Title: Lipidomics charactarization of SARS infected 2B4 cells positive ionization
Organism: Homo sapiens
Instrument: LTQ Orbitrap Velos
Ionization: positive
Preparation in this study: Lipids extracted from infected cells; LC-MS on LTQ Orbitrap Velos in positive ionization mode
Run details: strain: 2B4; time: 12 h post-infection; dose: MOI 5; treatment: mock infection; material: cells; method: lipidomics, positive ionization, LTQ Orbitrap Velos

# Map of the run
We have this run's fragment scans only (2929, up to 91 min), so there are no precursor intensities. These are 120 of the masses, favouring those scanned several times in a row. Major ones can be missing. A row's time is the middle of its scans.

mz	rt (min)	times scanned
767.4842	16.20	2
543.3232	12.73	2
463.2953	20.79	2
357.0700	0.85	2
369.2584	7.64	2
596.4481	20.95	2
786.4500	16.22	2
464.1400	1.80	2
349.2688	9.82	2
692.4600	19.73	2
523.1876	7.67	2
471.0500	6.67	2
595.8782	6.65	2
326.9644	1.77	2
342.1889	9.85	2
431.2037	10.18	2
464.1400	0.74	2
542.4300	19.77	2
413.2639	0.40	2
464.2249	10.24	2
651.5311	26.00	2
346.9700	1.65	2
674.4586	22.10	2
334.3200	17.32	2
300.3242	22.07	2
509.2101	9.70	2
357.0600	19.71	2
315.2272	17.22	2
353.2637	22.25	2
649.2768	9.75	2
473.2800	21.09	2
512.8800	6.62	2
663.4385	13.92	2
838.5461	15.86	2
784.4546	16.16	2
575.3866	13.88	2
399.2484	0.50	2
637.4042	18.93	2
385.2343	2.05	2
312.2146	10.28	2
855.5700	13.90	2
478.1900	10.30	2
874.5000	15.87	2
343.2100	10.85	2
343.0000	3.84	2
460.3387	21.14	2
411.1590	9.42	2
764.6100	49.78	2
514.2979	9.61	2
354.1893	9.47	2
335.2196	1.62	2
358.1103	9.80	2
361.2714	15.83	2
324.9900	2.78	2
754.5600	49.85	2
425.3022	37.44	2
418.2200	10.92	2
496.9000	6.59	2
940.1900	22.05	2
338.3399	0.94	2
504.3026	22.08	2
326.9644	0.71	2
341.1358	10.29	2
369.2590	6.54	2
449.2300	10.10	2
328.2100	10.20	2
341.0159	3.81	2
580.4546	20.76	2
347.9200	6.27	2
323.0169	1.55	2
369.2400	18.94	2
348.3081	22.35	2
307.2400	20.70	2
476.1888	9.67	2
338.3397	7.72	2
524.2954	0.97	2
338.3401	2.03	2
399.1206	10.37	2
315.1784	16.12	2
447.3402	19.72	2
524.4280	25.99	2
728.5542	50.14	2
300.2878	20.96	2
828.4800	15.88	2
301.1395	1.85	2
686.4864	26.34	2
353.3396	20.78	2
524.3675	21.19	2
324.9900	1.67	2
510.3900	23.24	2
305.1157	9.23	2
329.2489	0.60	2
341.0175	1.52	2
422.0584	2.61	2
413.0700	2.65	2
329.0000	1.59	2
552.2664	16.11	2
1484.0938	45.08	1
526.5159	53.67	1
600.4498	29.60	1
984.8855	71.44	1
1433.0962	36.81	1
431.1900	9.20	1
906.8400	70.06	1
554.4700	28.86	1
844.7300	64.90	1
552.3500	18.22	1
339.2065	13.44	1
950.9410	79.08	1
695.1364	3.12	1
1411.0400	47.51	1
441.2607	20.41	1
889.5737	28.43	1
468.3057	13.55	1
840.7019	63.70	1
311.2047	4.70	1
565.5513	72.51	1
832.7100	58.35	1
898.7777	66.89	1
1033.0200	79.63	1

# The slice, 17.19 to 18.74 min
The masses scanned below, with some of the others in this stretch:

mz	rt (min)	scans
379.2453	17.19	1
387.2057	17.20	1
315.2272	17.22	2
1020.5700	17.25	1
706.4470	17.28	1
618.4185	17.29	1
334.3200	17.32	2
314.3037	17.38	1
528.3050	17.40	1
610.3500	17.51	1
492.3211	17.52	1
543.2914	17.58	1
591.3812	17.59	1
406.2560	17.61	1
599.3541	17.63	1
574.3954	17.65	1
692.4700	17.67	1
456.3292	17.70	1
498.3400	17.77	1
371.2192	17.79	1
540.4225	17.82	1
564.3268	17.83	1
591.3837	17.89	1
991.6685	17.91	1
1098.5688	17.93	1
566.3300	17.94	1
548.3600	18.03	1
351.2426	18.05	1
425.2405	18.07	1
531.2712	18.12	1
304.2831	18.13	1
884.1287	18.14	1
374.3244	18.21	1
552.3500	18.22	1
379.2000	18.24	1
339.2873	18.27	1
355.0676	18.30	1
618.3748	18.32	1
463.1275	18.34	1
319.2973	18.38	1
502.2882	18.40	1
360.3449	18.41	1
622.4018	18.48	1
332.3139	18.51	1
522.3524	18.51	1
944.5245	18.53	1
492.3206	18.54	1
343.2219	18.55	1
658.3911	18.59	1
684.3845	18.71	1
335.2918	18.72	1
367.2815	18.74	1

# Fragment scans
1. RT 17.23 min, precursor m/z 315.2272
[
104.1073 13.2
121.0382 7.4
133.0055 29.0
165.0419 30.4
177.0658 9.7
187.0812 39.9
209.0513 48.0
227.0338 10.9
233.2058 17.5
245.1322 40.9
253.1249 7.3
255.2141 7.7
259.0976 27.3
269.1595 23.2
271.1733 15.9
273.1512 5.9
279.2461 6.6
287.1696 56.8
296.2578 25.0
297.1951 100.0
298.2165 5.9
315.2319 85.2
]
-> Tentative composition C19H32NaO2+. This scan alone may not settle the call.

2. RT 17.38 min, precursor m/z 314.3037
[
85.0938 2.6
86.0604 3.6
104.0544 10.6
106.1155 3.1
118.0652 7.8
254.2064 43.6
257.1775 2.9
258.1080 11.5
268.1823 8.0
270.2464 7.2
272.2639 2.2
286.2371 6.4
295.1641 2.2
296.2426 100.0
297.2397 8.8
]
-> Tentative composition C19H40NO2+. This scan alone may not settle the call.

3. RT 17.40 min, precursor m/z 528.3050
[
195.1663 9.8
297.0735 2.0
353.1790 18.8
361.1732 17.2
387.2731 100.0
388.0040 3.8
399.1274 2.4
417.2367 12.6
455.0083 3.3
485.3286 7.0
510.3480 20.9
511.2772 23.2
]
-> Composition C27H47NO7P+; not identified further. This scan alone may not settle the call.

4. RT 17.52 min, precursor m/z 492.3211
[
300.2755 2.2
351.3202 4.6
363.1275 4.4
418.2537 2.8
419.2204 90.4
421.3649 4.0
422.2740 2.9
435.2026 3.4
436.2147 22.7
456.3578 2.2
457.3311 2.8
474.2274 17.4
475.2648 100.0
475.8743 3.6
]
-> Tentative composition C28H47NO4P+. This scan alone may not settle the call. Much of the strong signal is not assigned to this ion.

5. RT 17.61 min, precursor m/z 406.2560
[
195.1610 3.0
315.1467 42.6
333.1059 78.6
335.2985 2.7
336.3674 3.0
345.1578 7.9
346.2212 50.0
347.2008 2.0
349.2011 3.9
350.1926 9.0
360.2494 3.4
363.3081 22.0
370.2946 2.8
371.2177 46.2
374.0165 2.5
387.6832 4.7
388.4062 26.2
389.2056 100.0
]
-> Tentative composition C23H36NO5+. This scan alone may not settle the call. Much of the strong signal is not assigned to this ion.

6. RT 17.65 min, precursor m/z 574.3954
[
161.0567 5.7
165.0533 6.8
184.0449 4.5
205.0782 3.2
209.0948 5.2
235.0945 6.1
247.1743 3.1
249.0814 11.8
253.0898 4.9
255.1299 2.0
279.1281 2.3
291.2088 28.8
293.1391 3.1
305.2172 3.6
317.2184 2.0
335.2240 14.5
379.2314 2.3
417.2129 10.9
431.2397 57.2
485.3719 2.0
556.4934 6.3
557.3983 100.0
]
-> Tentative composition C30H56NO9+. This scan alone may not settle the call. Much of the strong signal is not assigned to this ion.

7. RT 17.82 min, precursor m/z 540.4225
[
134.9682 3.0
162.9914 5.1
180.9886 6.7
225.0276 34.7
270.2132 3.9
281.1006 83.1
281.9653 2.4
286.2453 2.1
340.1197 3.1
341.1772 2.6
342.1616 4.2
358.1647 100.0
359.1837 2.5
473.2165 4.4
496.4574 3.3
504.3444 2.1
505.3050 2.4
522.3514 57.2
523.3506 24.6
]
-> Tentative composition C31H58NO6+. This scan alone may not settle the call.

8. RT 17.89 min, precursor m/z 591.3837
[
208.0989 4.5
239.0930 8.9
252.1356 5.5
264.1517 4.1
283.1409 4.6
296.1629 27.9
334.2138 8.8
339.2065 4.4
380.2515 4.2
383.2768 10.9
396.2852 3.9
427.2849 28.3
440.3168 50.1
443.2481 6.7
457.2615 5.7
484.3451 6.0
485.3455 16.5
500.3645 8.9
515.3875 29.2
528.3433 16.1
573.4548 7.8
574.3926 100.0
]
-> Tentative composition C29H60KO9+. This ion alone may not settle the call. Much of the strong signal is not assigned to this ion.

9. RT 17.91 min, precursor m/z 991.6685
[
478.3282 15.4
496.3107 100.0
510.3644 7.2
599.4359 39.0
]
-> Tentative composition C48H101N2O14P2+. This scan alone may not settle the call. Confidence 0.70.

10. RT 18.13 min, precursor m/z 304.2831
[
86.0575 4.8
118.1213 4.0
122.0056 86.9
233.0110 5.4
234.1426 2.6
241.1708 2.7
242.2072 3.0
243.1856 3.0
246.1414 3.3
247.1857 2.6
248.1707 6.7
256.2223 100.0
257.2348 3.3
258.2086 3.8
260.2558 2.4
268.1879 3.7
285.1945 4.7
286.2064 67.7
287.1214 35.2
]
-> Tentative composition C17H38NO3+. This scan alone may not settle the call. Much of the strong signal is not assigned to this ion.

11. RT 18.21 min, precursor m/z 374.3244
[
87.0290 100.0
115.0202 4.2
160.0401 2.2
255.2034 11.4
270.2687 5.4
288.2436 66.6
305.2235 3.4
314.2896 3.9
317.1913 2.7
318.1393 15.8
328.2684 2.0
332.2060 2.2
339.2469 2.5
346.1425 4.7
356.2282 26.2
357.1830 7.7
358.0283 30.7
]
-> Tentative composition C21H44NO4+. This scan alone may not settle the call. Much of the strong signal is not assigned to this ion.

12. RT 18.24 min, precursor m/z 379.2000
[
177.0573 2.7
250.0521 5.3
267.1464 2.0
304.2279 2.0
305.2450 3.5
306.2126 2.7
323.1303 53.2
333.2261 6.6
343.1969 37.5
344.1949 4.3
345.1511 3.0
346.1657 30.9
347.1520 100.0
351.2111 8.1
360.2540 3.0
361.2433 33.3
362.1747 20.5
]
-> Tentative composition C23H27N2O3+. Confidence 0.57.
Fragment ions: 362.1747: C23H24NO3+

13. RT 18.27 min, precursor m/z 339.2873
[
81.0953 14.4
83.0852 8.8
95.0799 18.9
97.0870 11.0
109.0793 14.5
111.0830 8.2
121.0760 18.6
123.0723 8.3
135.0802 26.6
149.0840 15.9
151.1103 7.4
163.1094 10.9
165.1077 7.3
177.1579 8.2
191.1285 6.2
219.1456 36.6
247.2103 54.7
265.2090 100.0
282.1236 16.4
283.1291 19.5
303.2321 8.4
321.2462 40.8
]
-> Composition C21H39O3+; not identified further. This scan alone may not settle the call. Much of the strong signal is not assigned to this ion.

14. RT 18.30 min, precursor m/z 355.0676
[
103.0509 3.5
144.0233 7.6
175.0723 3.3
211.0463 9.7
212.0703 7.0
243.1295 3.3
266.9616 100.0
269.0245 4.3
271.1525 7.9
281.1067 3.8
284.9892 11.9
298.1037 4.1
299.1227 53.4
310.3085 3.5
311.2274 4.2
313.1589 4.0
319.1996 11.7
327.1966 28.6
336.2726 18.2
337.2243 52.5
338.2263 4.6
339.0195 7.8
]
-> Reads as siloxane background ion. This scan alone may not settle the call. Confidence 0.93.

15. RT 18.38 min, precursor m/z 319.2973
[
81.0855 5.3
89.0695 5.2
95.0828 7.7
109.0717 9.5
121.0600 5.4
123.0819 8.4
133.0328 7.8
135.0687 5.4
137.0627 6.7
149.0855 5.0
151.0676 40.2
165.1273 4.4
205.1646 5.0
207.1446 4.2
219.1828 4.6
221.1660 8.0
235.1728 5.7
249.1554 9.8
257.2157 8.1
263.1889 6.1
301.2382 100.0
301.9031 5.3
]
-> Tentative composition C22H39O+. This scan alone may not settle the call. Much of the strong signal is not assigned to this ion.

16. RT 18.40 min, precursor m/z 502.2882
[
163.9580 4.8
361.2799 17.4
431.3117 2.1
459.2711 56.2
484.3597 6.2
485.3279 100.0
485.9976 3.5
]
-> Composition C23H46NNaO7P+; not identified further. This scan alone may not settle the call. Much of the strong signal is not assigned to this ion.

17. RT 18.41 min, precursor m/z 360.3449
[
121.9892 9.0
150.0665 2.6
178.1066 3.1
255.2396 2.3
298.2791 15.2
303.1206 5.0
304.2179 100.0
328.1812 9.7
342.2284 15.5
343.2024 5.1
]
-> Tentative composition C21H46NO3+. This scan alone may not settle the call. Much of the strong signal is not assigned to this ion.

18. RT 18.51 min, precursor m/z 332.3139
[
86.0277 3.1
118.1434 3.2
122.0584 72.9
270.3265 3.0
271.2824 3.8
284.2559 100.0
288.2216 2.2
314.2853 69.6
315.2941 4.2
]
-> Tentative composition C19H42NO3+. This scan alone may not settle the call.

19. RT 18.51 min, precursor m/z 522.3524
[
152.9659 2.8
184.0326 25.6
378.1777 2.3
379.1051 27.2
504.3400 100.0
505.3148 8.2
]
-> Composition C26H53NO7P+; not identified further. Confidence 0.98. Likely class: Glycerophospholipids. This scan alone may not settle the call.
Fragment ions: 504.3400: C26H51NO6P+

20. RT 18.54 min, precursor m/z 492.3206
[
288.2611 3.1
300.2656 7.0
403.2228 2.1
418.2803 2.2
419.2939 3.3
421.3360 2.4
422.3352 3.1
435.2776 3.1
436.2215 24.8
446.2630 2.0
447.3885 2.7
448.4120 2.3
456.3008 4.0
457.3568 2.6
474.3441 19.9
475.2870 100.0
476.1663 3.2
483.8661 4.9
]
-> Tentative composition C28H47NO4P+. This ion alone may not settle the call.

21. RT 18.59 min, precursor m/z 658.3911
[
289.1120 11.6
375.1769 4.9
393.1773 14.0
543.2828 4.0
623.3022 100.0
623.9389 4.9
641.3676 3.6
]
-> Tentative composition C37H56NO9+. This scan alone may not settle the call. Much of the strong signal is not assigned to this ion.

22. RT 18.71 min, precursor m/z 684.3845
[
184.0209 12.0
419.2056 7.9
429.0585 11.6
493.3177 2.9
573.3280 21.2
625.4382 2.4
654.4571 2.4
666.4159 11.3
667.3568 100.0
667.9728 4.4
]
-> Losses from the precursor: NH3 to 667.3568. Candidate ion formulas, none certain: C35H58NO12+ 0.12; C37H54N3O9+ 0.11. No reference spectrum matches.

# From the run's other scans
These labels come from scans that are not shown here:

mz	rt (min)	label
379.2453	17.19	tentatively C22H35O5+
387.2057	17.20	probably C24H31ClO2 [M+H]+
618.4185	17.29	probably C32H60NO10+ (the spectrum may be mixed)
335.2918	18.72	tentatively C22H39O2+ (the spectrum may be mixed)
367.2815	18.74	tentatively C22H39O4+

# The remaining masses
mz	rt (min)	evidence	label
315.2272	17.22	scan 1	tentatively C19H32NaO2+
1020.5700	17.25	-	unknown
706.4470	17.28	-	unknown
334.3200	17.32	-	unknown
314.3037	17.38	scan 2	tentatively C19H40NO2+
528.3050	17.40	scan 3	probably C27H47NO7P+
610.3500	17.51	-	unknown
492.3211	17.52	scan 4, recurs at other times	tentatively C28H47NO4P+ (the spectrum may be mixed) (perhaps background, or a peak's tail)
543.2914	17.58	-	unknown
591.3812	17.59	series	probably an ethoxylated polymer, in a series with steps of C2H4O
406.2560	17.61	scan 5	tentatively C23H36NO5+ (the spectrum may be mixed)
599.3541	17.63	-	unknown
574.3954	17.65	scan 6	tentatively C30H56NO9+ (the spectrum may be mixed)
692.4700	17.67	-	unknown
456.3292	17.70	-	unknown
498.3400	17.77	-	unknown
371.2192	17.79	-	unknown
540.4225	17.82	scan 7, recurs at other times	tentatively C31H58NO6+ (perhaps background, or a peak's tail)
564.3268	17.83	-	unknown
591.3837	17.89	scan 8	tentatively C29H60KO9+ (the spectrum may be mixed), in a PEG-type series, so probably a contaminant
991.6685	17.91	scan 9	tentatively C48H101N2O14P2+
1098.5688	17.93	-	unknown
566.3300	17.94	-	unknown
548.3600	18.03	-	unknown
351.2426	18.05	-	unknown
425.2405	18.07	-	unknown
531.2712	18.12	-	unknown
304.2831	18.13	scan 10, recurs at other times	tentatively C17H38NO3+ (the spectrum may be mixed) (perhaps background, or a peak's tail)
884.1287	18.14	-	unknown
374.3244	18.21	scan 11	tentatively C21H44NO4+ (the spectrum may be mixed)
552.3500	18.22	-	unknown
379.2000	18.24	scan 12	tentatively C23H27N2O3+
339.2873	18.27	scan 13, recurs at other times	probably C21H39O3+ (the spectrum may be mixed) (perhaps background, or a peak's tail)
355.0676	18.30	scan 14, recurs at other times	probably a siloxane background ion (perhaps background, or a peak's tail)
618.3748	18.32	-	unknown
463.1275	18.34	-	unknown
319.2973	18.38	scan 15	tentatively C22H39O+ (the spectrum may be mixed)
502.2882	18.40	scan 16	probably C23H46NNaO7P+ (the spectrum may be mixed)
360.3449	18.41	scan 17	tentatively C21H46NO3+ (the spectrum may be mixed)
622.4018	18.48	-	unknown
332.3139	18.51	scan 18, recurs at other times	tentatively C19H42NO3+ (perhaps background, or a peak's tail)
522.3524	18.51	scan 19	probably C26H53NO7P+
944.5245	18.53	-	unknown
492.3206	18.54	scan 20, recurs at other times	tentatively C28H47NO4P+ (perhaps background, or a peak's tail)
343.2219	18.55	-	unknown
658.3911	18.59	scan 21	tentatively C37H56NO9+ (the spectrum may be mixed)
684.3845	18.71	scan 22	unknown